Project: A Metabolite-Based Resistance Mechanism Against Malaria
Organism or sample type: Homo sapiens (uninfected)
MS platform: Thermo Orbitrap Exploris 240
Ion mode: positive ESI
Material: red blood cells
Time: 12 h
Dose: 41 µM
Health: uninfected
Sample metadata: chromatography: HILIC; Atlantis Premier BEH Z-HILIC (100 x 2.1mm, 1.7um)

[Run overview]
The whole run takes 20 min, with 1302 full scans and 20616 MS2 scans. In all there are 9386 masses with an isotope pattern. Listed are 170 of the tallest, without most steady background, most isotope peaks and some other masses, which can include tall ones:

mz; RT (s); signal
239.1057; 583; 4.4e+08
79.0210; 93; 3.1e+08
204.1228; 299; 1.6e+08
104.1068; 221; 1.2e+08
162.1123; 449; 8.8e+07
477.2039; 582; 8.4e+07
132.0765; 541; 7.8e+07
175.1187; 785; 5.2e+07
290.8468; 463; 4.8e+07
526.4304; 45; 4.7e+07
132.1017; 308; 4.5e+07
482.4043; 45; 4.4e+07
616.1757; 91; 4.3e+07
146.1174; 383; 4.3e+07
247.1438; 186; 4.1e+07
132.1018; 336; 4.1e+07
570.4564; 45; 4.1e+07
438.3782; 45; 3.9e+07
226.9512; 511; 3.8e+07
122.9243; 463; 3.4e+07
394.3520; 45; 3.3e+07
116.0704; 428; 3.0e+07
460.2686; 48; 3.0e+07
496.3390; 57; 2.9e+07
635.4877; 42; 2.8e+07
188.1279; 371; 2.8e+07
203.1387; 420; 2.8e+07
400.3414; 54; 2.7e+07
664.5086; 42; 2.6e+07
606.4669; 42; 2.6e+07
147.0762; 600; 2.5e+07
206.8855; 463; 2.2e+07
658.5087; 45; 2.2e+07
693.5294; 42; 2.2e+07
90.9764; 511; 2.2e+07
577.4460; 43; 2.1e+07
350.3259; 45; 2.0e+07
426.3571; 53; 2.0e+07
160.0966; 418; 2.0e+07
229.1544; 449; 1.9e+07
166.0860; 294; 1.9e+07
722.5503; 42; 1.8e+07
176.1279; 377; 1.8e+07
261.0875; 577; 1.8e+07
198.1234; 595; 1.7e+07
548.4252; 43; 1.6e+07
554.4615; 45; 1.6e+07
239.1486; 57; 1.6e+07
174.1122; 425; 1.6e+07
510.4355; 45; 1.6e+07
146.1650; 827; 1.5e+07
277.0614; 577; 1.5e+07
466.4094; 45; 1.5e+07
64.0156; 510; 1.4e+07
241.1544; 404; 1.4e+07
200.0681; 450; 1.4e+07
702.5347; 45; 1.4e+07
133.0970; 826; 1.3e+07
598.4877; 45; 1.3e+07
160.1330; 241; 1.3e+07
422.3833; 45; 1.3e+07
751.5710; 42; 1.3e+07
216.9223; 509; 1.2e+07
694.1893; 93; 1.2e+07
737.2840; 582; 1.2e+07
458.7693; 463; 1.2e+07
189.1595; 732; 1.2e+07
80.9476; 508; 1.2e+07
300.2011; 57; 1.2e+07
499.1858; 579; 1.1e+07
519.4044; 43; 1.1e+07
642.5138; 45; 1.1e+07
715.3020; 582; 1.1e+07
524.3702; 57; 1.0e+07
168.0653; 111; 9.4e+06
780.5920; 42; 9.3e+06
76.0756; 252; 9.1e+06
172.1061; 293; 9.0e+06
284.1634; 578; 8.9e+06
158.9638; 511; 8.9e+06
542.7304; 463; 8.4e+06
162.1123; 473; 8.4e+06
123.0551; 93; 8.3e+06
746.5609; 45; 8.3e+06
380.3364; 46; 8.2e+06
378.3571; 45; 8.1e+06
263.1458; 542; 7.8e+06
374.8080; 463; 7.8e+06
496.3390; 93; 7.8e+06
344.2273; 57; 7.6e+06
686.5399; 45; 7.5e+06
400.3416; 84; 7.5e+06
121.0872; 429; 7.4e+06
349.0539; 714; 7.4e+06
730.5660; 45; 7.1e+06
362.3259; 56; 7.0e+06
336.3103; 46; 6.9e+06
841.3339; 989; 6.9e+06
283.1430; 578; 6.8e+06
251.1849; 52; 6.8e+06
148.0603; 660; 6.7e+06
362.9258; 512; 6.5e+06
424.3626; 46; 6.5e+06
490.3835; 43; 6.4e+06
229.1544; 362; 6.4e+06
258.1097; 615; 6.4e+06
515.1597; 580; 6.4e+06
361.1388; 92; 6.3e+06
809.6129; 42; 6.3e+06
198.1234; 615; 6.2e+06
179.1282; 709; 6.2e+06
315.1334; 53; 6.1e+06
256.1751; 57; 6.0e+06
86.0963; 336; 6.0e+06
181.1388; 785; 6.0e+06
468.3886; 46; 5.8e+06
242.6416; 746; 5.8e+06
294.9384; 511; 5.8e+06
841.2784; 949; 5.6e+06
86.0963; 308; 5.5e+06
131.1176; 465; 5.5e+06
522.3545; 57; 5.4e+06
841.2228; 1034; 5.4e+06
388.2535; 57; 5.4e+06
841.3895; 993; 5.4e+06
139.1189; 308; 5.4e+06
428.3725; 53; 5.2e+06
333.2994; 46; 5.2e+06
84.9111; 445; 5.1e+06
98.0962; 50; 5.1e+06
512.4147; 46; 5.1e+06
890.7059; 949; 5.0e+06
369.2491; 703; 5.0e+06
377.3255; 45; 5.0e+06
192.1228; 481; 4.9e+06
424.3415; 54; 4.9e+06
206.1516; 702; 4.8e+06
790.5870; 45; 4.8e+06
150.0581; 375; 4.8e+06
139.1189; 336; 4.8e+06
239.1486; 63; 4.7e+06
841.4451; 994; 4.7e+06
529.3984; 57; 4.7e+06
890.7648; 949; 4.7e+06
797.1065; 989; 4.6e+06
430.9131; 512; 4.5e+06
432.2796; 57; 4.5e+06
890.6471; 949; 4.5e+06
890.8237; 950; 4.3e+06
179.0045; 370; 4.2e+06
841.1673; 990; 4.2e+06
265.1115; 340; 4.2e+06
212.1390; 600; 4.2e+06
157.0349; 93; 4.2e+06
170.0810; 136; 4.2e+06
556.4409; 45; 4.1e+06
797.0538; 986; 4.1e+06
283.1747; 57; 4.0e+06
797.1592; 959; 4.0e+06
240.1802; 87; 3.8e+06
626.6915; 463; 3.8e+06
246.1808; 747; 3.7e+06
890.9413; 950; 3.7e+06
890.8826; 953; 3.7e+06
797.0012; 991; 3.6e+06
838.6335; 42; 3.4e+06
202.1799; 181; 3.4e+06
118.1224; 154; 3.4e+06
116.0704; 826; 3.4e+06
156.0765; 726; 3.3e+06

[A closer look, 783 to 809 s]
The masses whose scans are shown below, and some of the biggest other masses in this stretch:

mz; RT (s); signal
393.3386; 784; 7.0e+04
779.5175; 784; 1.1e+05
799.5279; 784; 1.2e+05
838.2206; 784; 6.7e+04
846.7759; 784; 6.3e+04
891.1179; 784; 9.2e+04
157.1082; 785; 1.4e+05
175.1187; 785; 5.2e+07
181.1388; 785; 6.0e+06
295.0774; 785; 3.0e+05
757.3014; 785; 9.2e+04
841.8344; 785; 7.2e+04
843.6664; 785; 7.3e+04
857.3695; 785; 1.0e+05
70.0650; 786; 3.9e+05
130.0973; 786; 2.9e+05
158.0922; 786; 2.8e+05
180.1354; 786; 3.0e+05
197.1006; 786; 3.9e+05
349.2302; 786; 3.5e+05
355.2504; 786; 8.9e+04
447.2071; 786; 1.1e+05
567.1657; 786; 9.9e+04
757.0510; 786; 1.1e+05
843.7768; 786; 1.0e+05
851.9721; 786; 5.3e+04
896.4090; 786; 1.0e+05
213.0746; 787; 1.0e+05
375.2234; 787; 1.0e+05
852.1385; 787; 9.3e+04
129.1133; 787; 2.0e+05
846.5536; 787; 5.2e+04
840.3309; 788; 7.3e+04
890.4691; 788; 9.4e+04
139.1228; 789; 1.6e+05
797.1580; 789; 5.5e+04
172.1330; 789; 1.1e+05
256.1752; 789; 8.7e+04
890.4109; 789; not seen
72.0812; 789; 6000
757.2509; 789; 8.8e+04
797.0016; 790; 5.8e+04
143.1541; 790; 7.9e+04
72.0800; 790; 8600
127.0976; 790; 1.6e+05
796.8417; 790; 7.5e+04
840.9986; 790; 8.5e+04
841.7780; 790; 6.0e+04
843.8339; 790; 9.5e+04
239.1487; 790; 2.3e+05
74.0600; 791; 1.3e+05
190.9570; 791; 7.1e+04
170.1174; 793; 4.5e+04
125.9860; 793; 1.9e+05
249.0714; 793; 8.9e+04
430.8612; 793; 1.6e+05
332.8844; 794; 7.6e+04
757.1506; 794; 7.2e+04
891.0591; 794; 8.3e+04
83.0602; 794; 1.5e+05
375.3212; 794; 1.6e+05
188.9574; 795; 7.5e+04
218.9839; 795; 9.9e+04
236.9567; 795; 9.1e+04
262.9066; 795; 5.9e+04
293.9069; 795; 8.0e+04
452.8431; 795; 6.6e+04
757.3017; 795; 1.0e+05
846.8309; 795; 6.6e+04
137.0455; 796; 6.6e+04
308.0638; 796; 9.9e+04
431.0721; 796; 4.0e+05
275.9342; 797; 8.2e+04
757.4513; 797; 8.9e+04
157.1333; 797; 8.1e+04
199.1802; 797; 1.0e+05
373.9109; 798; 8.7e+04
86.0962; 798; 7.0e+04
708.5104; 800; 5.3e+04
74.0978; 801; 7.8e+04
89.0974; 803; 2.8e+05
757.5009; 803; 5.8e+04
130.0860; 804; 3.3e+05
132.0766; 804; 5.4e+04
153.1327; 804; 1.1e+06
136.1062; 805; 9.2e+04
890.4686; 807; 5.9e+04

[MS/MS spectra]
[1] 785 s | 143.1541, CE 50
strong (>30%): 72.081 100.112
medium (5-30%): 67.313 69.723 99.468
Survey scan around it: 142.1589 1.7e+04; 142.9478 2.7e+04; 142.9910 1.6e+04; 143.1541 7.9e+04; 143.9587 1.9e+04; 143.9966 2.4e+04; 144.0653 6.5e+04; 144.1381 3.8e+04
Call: Ion formula C8H19N2+; adduct and structure open. Estimated probability 1.00.
Peak formulas, by exact mass:
m/z 72.081 C4H10N+ (C4H9N lost)
m/z 100.112 C6H14N+ (C2H5N lost)

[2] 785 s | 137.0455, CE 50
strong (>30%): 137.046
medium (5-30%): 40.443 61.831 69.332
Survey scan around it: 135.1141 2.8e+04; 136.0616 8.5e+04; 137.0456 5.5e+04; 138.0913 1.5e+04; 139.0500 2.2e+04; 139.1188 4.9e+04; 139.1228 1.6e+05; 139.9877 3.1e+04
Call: Ion formula probably C5H5N4O+. This scan alone may not settle the call.

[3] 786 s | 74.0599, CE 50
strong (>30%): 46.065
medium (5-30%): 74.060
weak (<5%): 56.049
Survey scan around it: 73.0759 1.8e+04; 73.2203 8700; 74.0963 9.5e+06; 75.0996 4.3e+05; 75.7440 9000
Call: [M+H]+ of C3H7NO; best candidate, uncertain: Dimethylformamide, CN(C)C=O. Estimated probability 0.53. The spectrum may be mixed.
Peak formulas, by exact mass:
m/z 46.065 C2H8N+ (CO lost)
m/z 56.049 C3H6N+ (H2O lost)
m/z 74.060 C3H8NO+ (precursor)
Chance of each structure for C3H7NO [M+H]+:
0.53 Dimethylformamide, CN(C)C=O
0.13 N-Methylacetamide, CNC(C)=O
0.04 Aminoacetone, CC(=O)CN
0.03 Propanamide, CCC(N)=O
0.27 none of these

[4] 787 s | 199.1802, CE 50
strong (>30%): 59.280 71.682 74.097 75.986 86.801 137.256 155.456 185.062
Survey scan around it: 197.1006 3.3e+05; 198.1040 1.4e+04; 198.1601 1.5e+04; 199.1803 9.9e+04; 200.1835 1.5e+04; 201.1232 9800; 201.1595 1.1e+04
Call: C11H23N2O+; most likely C11H22N2O as [M+H]+. No structure assigned. Some main peaks are unassigned, so the spectrum may be mixed.

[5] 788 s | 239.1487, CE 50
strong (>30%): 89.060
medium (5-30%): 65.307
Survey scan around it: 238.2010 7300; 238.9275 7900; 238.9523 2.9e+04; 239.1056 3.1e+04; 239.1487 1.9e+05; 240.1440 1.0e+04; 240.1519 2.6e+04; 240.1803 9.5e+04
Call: Ion formula C10H23O6+; adduct and structure open. This scan alone may not settle the call. Estimated probability 0.95.
Peak formulas, by exact mass:
m/z 89.060 C4H9O2+ (C6H14O4 lost)
Chance of each structure for C10H22O6 [M+H]+:
0.27 pentaethylene glycol, OCCOCCOCCOCCOCCO
0.73 none of these

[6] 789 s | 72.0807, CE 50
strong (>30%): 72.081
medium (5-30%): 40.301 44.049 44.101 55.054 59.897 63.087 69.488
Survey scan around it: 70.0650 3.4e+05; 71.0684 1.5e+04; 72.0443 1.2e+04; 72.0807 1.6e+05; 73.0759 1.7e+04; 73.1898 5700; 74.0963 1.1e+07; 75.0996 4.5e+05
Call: C4H10N+; most likely C4H9N as [M+H]+. No structure assigned.

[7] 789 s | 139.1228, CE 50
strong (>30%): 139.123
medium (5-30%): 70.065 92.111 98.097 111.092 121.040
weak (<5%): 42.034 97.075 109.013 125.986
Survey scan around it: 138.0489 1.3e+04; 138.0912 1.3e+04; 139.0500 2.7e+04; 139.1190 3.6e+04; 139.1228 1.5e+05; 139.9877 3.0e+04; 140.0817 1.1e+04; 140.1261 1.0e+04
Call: Ion formula C8H15N2+; adduct and structure open. Estimated probability 1.00.
Peak formulas, by exact mass:
m/z 42.034 C2H4N+ (C6H11N lost)
m/z 70.065 C4H8N+ (C4H7N lost)
m/z 97.075 C5H9N2+ (C3H6 lost)
m/z 98.097 C6H12N+ (C2H3N lost)
m/z 111.092 C6H11N2+ (C2H4 lost)
m/z 139.123 C8H15N2+ (precursor)

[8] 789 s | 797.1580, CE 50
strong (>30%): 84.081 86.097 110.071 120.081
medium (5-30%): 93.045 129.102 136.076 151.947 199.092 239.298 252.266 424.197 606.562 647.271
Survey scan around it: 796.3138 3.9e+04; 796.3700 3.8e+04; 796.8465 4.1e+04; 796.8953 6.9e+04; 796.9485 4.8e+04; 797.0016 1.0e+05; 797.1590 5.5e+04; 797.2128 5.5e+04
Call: Low-mass fragments fit 136.076 C8H10NO+, 129.102 C6H13N2O+, 120.081 C8H10N+, 110.071 C5H8N3+, 93.045 C5H5N2+, 86.097 C5H12N+, 84.081 C5H10N+. The spectrum may be mixed.

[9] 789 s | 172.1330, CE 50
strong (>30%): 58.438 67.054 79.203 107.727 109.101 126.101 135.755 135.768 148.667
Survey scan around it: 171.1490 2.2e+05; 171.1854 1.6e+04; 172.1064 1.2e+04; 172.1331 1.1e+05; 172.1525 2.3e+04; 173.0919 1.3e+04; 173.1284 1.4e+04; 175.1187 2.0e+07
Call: Ion formula C9H18NO2+; adduct and structure open. Some main peaks are unassigned, so the spectrum may be mixed.

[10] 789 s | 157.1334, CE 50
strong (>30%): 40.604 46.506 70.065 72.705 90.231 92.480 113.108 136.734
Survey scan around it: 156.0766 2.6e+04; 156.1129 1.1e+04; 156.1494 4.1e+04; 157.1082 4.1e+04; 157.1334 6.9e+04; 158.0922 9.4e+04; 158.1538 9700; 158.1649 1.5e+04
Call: C8H17N2O+; most likely C8H16N2O as [M+H]+. No structure assigned. Some main peaks are unassigned, so the spectrum may be mixed.

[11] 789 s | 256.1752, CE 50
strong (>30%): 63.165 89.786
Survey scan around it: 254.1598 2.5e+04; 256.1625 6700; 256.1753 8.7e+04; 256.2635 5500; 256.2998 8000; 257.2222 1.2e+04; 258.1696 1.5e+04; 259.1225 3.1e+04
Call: Ion formula probably C10H26NO6+. Another ion of the same compound would help confirm this. Some main peaks are unassigned, so the spectrum may be mixed.

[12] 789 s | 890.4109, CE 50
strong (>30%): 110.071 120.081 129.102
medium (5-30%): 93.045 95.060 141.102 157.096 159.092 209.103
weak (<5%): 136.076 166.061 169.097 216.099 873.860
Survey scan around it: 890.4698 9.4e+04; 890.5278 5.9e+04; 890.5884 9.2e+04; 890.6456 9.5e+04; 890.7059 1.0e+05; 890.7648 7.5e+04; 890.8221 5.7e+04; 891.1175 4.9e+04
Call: Low-mass fragments fit 159.092 C10H11N2+, 141.102 C7H13N2O+, 129.102 C6H13N2O+, 120.081 C8H10N+, 110.071 C5H8N3+, 95.060 C5H7N2+, 93.045 C5H5N2+.

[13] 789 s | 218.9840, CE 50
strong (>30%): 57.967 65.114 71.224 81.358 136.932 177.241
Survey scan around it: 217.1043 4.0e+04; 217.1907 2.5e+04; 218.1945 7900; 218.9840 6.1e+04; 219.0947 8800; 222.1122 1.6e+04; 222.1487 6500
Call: Likely inorganic or metal-containing ion. This scan alone may not settle the call. Estimated probability 0.78.

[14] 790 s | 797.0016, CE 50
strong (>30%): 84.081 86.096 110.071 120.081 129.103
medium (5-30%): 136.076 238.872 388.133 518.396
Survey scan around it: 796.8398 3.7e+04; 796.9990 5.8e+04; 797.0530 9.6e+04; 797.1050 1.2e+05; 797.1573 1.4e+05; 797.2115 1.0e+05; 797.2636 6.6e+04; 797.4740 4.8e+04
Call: Low-mass fragments fit 120.081 C8H10N+, 110.071 C5H8N3+, 86.096 C5H12N+, 84.081 C5H10N+. The spectrum may be mixed.

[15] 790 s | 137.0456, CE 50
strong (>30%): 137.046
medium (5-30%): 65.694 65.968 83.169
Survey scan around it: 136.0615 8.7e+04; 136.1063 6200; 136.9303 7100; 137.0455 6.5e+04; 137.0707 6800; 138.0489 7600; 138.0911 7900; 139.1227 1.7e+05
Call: Ion formula C5H5N4O+; adduct and structure open. This scan alone may not settle the call.

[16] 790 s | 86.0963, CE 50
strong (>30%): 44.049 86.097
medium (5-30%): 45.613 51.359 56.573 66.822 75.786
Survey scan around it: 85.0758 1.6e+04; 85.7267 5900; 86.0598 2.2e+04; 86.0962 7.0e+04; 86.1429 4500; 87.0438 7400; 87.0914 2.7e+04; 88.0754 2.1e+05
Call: Ion formula C5H12N+; adduct and structure open. This scan alone may not settle the call.

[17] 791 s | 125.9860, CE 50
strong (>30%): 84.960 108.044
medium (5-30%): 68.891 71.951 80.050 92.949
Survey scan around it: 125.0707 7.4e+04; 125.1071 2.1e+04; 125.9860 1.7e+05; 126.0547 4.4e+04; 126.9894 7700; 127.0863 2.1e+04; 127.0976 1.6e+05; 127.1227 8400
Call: Unknown.

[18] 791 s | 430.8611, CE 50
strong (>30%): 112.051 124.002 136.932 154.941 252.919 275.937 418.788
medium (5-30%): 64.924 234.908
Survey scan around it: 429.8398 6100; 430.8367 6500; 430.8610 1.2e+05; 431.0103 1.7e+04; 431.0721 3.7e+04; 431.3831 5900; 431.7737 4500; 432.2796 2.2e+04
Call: Likely inorganic or metal-containing ion. Estimated probability 0.80.

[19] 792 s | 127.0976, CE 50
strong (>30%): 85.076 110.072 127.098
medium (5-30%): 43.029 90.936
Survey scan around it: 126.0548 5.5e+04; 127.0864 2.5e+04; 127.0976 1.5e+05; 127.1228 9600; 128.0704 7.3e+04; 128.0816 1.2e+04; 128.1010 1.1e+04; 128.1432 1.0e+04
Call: C5H11N4+; most likely C5H10N4 as [M+H]+. No structure assigned. Estimated probability 0.84. Likely class: Organonitrogen compounds.
Peak formulas, by exact mass:
m/z 85.076 C4H9N2+ (CH2N2 lost)
m/z 110.072 C5H8N3+ (NH3 lost)
m/z 127.098 C5H11N4+ (precursor)
Chance of each structure for C5H10N4 [M+H]+:
0.49 2-(3-cyanopropyl)guanidine, N#CCCCN=C(N)N
0.04 5,6-dihydro-1H-pyridazine-2-carboximidamide, N=C(N)N1C=CCCN1
0.47 none of these

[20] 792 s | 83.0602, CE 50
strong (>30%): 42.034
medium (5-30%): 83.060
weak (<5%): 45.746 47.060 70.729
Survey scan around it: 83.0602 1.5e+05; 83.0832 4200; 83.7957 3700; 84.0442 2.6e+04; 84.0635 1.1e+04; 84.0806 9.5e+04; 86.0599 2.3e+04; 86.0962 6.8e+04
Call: Ion formula C4H7N2+; adduct and structure open. This scan alone may not settle the call. Estimated probability 0.98.
Peak formulas, by exact mass:
m/z 42.034 C2H4N+ (C2H3N lost)
m/z 83.060 C4H7N2+ (precursor)

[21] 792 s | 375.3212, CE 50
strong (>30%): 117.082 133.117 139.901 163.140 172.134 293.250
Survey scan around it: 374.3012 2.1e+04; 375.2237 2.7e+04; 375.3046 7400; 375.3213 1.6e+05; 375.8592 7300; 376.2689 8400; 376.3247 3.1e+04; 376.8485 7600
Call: Ion formula probably C20H43N2O4+. This scan alone may not settle the call. Some main peaks are unassigned, so the spectrum may be mixed.

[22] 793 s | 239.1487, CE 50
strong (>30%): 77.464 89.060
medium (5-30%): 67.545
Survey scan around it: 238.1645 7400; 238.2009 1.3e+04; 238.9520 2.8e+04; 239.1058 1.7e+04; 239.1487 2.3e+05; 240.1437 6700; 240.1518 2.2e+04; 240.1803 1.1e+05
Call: Ion formula C10H23O6+; adduct and structure open. This scan alone may not settle the call. Estimated probability 0.96.
Peak formulas, by exact mass:
m/z 89.060 C4H9O2+ (C6H14O4 lost)
Chance of each structure for C10H22O6 [M+H]+:
0.43 pentaethylene glycol, OCCOCCOCCOCCOCCO
0.57 none of these

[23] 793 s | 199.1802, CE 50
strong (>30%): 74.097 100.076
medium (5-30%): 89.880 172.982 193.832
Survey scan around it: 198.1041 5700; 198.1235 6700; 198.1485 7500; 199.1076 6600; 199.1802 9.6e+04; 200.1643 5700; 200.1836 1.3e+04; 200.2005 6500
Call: C11H23N2O+; most likely C11H22N2O as [M+H]+. No structure assigned. Estimated probability 0.77. Likely class: Organic carbonic acids and derivatives.
Peak formulas, by exact mass:
m/z 74.097 C4H12N+ (C7H11NO lost)
m/z 100.076 C5H10NO+ (C6H13N lost)
Chance of each structure for C11H22N2O [M+H]+:
0.37 3-cyclohexyl-1,1-diethylurea, CCN(CC)C(=O)NC1CCCCC1
0.63 none of these

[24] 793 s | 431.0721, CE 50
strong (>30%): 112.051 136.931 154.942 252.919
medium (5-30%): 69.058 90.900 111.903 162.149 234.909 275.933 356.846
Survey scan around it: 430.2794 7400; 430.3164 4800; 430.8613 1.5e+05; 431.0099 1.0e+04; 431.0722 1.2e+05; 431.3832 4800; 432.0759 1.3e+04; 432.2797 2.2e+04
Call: Ion formula probably C11H21N4O10P2+. Some main peaks are unassigned, so the spectrum may be mixed. The spectrum may be mixed.

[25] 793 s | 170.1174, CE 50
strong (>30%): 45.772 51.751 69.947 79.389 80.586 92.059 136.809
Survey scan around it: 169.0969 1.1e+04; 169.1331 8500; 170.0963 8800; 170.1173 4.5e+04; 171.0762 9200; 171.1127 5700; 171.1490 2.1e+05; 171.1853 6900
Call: Ion formula C9H16NO2+; adduct and structure open. This scan alone may not settle the call. Some main peaks are unassigned, so the spectrum may be mixed.

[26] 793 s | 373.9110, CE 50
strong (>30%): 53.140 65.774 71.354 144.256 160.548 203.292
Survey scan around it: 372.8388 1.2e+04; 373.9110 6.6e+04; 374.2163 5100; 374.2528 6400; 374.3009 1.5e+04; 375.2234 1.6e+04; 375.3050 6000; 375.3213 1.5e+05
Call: Likely inorganic or metal-containing ion. This scan alone may not settle the call. Estimated probability 0.78.

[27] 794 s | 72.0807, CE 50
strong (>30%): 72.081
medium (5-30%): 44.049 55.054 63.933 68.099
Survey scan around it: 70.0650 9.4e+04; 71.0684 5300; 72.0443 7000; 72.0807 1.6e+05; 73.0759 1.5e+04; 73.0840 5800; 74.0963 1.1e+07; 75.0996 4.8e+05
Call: C4H10N+; most likely C4H9N as [M+H]+. No structure assigned. Estimated probability 0.84.
Peak formulas, by exact mass:
m/z 44.049 C2H6N+ (C2H4 lost)
m/z 55.054 C4H7+ (NH3 lost)
m/z 72.081 C4H10N+ (precursor)
Chance of each structure for C4H9N [M+H]+:
0.18 Pyrrolidine, C1CCNC1
0.82 none of these

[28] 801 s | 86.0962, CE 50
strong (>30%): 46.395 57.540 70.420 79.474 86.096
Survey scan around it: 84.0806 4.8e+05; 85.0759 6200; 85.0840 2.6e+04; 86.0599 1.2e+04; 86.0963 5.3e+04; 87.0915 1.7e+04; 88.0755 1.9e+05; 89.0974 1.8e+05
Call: Ion formula C5H12N+; adduct and structure open. This scan alone may not settle the call. Some main peaks are unassigned, so the spectrum may be mixed.

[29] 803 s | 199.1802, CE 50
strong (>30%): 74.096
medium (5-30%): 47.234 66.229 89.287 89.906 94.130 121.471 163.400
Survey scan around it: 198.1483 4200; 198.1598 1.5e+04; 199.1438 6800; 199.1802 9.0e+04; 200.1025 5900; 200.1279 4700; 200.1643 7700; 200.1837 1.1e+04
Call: Ion formula C11H23N2O+; adduct and structure open. Some main peaks are unassigned, so the spectrum may be mixed.

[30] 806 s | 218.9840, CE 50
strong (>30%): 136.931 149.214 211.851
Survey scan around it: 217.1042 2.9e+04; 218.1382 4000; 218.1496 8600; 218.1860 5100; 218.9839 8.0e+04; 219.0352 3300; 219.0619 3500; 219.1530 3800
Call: Likely inorganic or metal-containing ion. This scan alone may not settle the call. Estimated probability 0.78.

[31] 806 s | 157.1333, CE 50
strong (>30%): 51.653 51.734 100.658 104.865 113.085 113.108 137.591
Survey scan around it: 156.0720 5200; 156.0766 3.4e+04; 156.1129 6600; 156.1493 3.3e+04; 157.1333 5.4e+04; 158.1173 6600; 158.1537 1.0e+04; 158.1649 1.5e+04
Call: Ion formula probably C8H17N2O+. Some main peaks are unassigned, so the spectrum may be mixed.

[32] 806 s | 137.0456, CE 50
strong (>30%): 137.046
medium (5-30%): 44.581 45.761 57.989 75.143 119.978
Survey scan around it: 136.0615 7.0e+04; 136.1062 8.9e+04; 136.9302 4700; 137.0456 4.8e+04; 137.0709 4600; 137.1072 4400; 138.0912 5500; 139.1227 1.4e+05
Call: Ion formula probably C5H5N4O+. May be an in-source fragment.

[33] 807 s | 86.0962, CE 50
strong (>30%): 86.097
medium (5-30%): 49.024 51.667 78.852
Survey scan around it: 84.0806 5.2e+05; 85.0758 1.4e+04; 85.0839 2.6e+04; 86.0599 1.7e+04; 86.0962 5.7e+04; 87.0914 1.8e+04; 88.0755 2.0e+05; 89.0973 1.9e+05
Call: Ion formula C5H12N+; adduct and structure open. This scan alone may not settle the call.

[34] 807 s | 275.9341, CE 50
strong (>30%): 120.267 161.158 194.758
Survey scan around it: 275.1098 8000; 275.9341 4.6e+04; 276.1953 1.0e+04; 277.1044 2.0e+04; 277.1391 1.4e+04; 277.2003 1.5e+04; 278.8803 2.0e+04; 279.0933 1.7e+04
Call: Likely inorganic or metal-containing ion. This scan alone may not settle the call. Estimated probability 0.78.

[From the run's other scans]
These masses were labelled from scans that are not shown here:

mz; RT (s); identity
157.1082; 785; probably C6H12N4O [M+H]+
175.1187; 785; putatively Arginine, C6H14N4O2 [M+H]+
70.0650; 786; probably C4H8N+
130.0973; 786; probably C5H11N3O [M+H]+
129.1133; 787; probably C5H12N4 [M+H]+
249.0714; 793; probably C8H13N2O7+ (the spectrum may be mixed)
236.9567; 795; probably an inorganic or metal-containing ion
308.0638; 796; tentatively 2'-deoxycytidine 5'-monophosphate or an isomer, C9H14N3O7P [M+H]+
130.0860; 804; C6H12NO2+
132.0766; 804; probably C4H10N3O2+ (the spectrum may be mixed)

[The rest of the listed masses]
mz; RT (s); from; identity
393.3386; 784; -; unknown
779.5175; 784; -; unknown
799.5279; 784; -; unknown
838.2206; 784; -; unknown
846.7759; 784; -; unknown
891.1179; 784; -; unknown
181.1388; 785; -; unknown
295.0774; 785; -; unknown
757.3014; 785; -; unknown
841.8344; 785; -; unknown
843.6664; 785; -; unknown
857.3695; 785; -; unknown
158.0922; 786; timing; probably [M+H-NH3]+ of the molecule that gives 175.1187 (putatively Arginine)
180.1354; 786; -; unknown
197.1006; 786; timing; probably [M+Na]+ of the molecule that gives 175.1187 (putatively Arginine)
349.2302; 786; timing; probably [2M+H]+ of the molecule that gives 175.1187 (putatively Arginine)
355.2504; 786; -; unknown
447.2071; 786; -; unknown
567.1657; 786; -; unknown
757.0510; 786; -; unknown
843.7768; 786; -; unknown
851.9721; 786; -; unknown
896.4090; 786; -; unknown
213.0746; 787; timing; probably [M+K]+ of the molecule that gives 175.1187 (putatively Arginine)
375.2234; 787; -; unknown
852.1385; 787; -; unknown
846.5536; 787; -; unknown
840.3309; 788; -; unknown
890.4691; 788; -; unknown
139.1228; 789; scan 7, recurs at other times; C8H15N2+ (perhaps background, or a peak's tail)
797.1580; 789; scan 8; unknown
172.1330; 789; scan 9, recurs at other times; probably C9H18NO2+ (the spectrum may be mixed) (perhaps background, or a peak's tail)
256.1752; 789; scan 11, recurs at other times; tentatively C10H26NO6+ (the spectrum may be mixed) (perhaps background, or a peak's tail)
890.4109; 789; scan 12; unknown
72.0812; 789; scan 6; probably C4H9N [M+H]+
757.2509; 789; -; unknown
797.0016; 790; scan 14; unknown
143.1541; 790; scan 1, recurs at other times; C8H19N2+ (perhaps background, or a peak's tail)
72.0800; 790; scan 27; probably C4H9N [M+H]+
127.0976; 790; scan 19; probably C5H10N4 [M+H]+
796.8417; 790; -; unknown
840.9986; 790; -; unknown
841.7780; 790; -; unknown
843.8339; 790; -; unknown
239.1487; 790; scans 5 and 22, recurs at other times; probably C10H23O6+ (perhaps background, or a peak's tail)
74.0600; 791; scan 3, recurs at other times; tentatively Dimethylformamide, C3H7NO [M+H]+ (the spectrum may be mixed), usually a lab contaminant (perhaps background, or a peak's tail)
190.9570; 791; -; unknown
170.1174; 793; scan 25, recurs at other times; probably C9H16NO2+ (the spectrum may be mixed) (perhaps background, or a peak's tail)
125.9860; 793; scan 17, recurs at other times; unknown (perhaps background, or a peak's tail)
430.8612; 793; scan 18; probably an inorganic or metal-containing ion
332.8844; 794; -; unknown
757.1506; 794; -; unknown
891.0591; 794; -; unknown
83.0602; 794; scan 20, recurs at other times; probably C4H7N2+ (perhaps background, or a peak's tail)
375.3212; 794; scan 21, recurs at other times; tentatively C20H43N2O4+ (the spectrum may be mixed) (perhaps background, or a peak's tail)
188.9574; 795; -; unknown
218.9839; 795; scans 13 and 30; probably an inorganic or metal-containing ion
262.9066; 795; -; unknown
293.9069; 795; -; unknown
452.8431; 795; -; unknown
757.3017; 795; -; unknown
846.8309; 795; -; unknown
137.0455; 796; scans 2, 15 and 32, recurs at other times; tentatively C5H5N4O+ (perhaps background, or a peak's tail)
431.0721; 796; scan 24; tentatively C11H21N4O10P2+ (the spectrum may be mixed)
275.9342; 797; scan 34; probably an inorganic or metal-containing ion
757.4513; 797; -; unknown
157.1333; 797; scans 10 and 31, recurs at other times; probably C8H16N2O [M+H]+ (the spectrum may be mixed) (perhaps background, or a peak's tail)
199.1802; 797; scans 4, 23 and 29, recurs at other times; probably C11H22N2O [M+H]+ (the spectrum may be mixed) (perhaps background, or a peak's tail)
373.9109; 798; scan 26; probably an inorganic or metal-containing ion
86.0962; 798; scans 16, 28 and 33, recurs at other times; probably C5H12N+ (perhaps background, or a peak's tail)
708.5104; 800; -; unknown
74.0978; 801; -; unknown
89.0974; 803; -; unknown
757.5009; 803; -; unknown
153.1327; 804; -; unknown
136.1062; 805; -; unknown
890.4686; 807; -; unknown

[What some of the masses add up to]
- At 785 s, 5 masses probably come from one molecule, putatively Arginine (C6H14N4O2): 175.1187 [M+H]+, 197.1006 [M+Na]+, 213.0746 [M+K]+, 349.2302 [2M+H]+ and 158.0922 [M+H-NH3]+.